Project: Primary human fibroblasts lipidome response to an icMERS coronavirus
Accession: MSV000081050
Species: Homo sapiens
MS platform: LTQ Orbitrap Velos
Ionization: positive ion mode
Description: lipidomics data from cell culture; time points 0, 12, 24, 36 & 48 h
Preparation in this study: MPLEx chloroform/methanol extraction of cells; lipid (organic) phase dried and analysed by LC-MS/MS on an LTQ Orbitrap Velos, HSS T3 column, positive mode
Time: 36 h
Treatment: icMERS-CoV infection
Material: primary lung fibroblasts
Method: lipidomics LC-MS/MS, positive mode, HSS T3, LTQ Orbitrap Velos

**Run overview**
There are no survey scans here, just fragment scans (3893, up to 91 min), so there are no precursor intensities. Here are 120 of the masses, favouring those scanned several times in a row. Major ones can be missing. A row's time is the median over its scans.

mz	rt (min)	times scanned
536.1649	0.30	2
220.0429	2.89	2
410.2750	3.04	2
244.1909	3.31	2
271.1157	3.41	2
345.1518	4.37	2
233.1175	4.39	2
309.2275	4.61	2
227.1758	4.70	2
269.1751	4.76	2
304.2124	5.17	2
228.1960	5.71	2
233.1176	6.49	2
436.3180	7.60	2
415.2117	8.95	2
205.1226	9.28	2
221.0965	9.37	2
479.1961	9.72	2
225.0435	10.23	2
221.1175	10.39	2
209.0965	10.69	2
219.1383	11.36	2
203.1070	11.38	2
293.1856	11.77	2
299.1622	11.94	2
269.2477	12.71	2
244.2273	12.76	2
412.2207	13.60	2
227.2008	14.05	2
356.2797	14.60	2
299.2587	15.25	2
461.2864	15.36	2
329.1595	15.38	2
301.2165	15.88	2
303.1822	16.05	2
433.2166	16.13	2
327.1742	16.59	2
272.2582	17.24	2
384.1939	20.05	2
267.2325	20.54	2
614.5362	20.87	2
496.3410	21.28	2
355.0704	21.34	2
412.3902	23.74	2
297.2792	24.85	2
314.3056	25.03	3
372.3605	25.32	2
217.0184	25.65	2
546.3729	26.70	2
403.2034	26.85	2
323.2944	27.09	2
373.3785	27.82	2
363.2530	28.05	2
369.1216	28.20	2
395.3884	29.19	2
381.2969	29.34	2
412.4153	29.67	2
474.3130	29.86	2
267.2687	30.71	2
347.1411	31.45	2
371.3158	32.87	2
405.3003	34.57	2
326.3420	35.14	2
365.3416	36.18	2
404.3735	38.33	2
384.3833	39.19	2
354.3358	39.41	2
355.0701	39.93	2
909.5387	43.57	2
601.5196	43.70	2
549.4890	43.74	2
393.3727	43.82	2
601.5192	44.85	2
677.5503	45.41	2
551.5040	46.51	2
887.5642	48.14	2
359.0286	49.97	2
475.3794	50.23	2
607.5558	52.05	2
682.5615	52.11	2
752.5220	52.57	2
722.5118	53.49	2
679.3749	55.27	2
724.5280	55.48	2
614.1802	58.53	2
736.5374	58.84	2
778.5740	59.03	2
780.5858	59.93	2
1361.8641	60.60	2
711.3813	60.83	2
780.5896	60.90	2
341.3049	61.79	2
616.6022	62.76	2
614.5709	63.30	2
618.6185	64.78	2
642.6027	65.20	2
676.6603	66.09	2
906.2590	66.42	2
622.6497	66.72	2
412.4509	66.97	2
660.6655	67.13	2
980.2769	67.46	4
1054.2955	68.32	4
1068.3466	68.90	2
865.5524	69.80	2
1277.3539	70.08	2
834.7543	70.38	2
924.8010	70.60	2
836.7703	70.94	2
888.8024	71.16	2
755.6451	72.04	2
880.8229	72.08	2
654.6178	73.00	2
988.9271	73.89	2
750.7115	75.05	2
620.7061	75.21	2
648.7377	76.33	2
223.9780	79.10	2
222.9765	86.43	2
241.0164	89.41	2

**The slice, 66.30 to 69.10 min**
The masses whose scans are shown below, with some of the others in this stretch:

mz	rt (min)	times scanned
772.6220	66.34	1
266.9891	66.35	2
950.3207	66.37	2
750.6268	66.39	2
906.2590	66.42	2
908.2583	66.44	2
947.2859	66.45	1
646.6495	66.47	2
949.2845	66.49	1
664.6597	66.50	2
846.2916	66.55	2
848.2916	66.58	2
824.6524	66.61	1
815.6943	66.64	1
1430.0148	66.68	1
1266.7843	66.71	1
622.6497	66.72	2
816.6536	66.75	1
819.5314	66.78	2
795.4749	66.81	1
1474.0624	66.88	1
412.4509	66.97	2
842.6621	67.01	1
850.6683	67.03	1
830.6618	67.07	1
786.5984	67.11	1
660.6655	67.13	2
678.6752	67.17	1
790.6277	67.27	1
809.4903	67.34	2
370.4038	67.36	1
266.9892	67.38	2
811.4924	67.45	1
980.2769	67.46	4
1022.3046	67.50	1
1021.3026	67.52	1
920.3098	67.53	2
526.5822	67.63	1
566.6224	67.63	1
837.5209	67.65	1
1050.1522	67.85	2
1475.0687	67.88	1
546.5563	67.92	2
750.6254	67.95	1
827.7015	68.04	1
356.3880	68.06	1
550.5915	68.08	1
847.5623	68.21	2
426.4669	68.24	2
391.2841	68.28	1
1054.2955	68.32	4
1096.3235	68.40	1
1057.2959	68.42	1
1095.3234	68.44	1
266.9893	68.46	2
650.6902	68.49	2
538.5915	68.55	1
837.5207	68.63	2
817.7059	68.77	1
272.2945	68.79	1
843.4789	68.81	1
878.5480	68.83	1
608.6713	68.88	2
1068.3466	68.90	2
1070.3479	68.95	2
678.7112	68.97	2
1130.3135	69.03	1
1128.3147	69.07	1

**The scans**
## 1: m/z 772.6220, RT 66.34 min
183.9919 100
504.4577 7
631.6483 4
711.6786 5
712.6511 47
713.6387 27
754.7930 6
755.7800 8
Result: Best ion formula, uncertain: C44H87NO7P+. Class: Glycerophospholipids. A better scan would help confirm this.

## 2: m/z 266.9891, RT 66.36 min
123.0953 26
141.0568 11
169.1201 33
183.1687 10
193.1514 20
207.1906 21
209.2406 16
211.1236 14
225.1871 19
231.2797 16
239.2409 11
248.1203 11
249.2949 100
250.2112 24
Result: Likely inorganic or metal-containing ion. A better scan would help confirm this.

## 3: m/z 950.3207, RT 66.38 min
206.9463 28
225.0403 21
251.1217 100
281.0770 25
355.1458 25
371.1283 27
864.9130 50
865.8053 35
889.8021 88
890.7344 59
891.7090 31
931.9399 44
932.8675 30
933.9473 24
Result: Likely siloxane background ion. A better scan would help confirm this.

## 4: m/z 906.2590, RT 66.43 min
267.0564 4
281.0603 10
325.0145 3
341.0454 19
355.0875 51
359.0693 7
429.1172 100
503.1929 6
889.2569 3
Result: Likely siloxane background ion. A better scan would help confirm this.

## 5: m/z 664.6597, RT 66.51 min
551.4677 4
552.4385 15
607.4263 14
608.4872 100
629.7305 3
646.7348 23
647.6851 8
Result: Best ion formula, uncertain: C43H86NO3+. Another ion of the same compound would help confirm this. Some main peaks are unassigned, so the spectrum may be mixed.

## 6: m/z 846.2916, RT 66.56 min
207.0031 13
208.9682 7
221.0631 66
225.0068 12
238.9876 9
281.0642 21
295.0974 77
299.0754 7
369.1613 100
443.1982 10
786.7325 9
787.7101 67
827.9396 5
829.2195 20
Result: Likely siloxane background ion. A better scan would help confirm this.

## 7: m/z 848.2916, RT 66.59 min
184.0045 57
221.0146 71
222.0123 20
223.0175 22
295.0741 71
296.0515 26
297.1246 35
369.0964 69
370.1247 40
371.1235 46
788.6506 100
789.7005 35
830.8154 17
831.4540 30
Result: Likely siloxane background ion. A better scan would help confirm this.

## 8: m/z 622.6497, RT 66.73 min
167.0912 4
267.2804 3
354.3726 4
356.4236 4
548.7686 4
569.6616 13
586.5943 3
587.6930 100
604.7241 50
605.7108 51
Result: Composition C41H84NO2+; not identified further. A better scan would help confirm this. Some main peaks are unassigned, so the spectrum may be mixed.

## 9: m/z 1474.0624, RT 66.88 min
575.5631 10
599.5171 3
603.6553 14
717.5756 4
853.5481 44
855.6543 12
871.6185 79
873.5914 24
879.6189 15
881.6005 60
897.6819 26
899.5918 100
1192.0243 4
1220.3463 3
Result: Best ion formula, uncertain: C81H152NO17P2+. What was isolated is the M+1 isotope of that ion.

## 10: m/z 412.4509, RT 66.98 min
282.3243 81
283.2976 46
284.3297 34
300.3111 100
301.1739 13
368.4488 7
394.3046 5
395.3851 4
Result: Composition C27H58NO+; not identified further. A better scan would help confirm this. Some main peaks are unassigned, so the spectrum may be mixed.

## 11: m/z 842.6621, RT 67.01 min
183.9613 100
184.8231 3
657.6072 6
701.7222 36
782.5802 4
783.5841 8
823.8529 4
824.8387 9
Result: Best ion formula, uncertain: C48H93NO8P+. A better scan would help confirm this. Some main peaks are unassigned, so the spectrum may be mixed.

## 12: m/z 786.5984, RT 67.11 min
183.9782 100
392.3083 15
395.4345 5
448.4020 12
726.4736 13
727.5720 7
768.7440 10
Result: Best ion formula, uncertain: C44H85NO8P+. A better scan would help confirm this.

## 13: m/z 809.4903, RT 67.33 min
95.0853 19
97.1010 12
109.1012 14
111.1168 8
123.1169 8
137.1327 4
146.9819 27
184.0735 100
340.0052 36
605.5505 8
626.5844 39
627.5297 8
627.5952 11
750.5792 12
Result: Small ions: 123.1169 C9H15+, 111.1168 C8H15+, 109.1012 C8H13+, 97.1010 C7H13+, 95.0853 C7H11+. No formula scored well. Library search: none.

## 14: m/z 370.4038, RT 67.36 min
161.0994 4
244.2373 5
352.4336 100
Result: Best ion formula, uncertain: C24H52NO+. A better scan would help confirm this.

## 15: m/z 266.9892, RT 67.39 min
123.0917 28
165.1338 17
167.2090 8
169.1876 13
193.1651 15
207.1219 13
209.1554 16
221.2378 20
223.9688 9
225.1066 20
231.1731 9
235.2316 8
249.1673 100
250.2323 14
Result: Likely inorganic or metal-containing ion. A better scan would help confirm this.

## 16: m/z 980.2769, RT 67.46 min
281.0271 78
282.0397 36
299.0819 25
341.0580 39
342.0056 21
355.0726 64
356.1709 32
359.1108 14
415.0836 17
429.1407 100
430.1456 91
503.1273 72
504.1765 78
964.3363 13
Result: Likely siloxane background ion. A better scan would help confirm this.

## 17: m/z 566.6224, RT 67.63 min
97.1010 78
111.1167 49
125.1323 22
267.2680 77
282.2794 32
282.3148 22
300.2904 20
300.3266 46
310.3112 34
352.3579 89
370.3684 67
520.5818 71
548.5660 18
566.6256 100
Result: Mass differences fit C2H6O to 520.5818. Assigned product ions: 267.2680 C18H35O+, 97.1010 C7H13+. Likely formula C38H79NO ([M+H]+, ion C38H80NO+).
Structure candidates for C38H79NO [M+H]+, most likely first: CCCCCCCCCCCCCCCCCCC[NH+]([O-])CCCCCCCCCCCCCCCCCCC (in silico) (0.11); not listed (0.89)

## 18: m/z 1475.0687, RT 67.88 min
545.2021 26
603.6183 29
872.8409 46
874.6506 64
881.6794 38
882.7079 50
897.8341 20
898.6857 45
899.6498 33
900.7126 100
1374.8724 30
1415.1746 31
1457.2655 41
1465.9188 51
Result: Best ion formula, uncertain: C81H154NO17P2+. Some main peaks are unassigned, so the spectrum may be mixed.

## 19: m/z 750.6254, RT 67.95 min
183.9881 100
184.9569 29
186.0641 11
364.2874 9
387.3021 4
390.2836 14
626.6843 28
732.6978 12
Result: Best ion formula, uncertain: C45H84NO7+.

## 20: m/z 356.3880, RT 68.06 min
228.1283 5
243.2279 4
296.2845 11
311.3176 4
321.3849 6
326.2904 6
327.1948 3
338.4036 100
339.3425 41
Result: Best ion formula, uncertain: C23H50NO+. A better scan would help confirm this. Some main peaks are unassigned, so the spectrum may be mixed.

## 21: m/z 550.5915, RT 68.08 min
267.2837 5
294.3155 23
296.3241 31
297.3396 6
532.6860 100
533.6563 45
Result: Best ion formula, uncertain: C37H76NO+. A better scan would help confirm this.

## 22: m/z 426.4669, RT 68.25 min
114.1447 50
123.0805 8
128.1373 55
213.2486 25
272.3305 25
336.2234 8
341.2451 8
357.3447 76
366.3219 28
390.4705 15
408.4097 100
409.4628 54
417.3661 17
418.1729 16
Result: Composition C28H60NO+; not identified further. A better scan would help confirm this. Some main peaks are unassigned, so the spectrum may be mixed.

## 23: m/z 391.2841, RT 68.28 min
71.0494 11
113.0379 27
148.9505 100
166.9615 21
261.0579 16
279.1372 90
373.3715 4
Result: Best ion formula, uncertain: C24H39O4+. A better scan would help confirm this. Some main peaks are unassigned, so the spectrum may be mixed.

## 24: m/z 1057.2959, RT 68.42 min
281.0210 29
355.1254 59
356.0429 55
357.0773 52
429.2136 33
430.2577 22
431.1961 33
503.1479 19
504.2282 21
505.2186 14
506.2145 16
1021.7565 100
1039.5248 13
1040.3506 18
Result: Likely siloxane background ion. A better scan would help confirm this.

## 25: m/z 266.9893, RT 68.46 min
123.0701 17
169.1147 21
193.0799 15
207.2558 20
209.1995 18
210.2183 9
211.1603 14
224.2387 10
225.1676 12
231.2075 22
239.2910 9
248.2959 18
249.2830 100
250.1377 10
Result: Likely inorganic or metal-containing ion. A better scan would help confirm this.

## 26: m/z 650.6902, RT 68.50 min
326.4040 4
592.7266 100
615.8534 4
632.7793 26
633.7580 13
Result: Likely inorganic or metal-containing ion.

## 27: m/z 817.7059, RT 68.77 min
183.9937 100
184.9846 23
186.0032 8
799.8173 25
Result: Best ion formula, uncertain: C47H96N2O6P+. What was isolated is the M+2 isotope of that ion.

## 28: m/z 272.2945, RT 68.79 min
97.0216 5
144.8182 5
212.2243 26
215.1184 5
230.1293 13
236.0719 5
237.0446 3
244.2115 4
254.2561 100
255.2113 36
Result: Best ion formula, uncertain: C17H38NO+. A better scan would help confirm this. Some main peaks are unassigned, so the spectrum may be mixed.

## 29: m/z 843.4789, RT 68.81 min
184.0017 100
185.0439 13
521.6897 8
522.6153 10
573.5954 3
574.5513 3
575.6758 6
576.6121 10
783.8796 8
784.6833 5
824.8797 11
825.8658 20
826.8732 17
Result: Best ion formula, uncertain: C41H64N9O10+. What was isolated is the M+1 isotope of that ion.

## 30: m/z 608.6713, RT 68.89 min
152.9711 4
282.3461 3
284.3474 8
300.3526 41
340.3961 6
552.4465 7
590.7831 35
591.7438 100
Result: Best ion formula, uncertain: C41H86NO+. A better scan would help confirm this.

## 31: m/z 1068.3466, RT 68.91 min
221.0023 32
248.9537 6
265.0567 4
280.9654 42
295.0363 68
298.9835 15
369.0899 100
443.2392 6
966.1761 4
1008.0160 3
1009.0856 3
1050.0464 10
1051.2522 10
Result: Likely siloxane background ion. A better scan would help confirm this.

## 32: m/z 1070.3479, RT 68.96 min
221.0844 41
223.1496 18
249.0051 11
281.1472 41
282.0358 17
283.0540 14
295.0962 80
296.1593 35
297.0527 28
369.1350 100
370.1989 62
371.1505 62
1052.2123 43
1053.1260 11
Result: Likely siloxane background ion. A better scan would help confirm this.

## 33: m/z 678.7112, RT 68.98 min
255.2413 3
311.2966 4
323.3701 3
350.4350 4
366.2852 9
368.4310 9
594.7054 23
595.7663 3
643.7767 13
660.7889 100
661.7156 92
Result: Best ion formula, uncertain: C45H92NO2+. A better scan would help confirm this.

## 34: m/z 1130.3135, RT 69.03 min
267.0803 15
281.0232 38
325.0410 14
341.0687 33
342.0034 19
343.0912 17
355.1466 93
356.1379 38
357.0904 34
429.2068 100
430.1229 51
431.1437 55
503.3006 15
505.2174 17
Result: Likely siloxane background ion. A better scan would help confirm this.

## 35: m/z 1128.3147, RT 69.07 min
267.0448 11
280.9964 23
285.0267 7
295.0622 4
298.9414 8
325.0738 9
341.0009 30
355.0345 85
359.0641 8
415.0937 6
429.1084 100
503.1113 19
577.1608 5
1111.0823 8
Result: Likely siloxane background ion. A better scan would help confirm this.

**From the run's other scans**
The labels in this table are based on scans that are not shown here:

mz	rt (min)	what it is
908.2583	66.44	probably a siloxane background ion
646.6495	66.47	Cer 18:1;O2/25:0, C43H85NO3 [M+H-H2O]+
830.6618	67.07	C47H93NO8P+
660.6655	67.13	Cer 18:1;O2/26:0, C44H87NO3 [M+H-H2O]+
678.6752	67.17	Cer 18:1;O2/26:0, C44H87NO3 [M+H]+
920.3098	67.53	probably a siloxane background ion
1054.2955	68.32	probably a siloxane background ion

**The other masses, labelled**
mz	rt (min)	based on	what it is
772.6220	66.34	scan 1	tentatively C44H87NO7P+
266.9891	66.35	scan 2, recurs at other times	probably an inorganic or metal-containing ion (perhaps background, or a peak's tail)
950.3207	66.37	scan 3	probably a siloxane background ion
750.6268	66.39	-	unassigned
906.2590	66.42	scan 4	probably a siloxane background ion
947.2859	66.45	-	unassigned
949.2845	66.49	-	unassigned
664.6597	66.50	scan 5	tentatively C43H86NO3+ (the spectrum may be mixed)
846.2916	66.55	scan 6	probably a siloxane background ion
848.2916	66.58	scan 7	probably a siloxane background ion
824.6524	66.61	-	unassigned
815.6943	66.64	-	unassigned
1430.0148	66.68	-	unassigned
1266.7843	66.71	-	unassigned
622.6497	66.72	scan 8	probably C41H84NO2+ (the spectrum may be mixed)
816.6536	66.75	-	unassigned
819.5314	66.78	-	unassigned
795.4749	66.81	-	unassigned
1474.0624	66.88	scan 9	perhaps an isotope peak of C81H152NO17P2+
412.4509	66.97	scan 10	probably C27H58NO+ (the spectrum may be mixed)
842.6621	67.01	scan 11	tentatively C48H93NO8P+ (the spectrum may be mixed)
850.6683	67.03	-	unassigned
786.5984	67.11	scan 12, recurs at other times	tentatively C44H85NO8P+ (perhaps background, or a peak's tail)
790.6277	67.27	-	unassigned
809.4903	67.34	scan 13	unassigned
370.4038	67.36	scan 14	tentatively C24H52NO+
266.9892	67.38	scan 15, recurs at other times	probably an inorganic or metal-containing ion (perhaps background, or a peak's tail)
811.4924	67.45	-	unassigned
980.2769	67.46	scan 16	probably a siloxane background ion
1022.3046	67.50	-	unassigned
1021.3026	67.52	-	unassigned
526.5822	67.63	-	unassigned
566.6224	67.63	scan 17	probably C38H79NO [M+H]+
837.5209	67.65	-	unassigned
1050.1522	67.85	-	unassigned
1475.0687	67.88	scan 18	tentatively C81H154NO17P2+ (the spectrum may be mixed)
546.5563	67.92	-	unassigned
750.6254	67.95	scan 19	tentatively C45H84NO7+
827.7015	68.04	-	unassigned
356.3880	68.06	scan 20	tentatively C23H50NO+ (the spectrum may be mixed)
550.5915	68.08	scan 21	tentatively C37H76NO+
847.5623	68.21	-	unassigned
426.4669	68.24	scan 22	probably C28H60NO+ (the spectrum may be mixed)
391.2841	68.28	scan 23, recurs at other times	tentatively C24H39O4+ (the spectrum may be mixed) (perhaps background, or a peak's tail)
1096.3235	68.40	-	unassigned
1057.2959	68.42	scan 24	probably a siloxane background ion
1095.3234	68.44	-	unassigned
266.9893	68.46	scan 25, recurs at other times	probably an inorganic or metal-containing ion (perhaps background, or a peak's tail)
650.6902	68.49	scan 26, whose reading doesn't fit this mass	unassigned
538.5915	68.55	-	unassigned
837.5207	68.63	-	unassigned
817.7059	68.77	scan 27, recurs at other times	perhaps an isotope peak of C47H96N2O6P+ (perhaps background, or a peak's tail)
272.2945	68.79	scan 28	tentatively C17H38NO+ (the spectrum may be mixed)
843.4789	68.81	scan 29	perhaps an isotope peak of C41H64N9O10+
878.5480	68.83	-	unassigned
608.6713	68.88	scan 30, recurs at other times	tentatively C41H86NO+ (perhaps background, or a peak's tail)
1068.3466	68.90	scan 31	probably a siloxane background ion
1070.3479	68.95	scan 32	probably a siloxane background ion
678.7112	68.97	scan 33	tentatively C45H92NO2+
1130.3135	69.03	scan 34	probably a siloxane background ion
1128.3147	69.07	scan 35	probably a siloxane background ion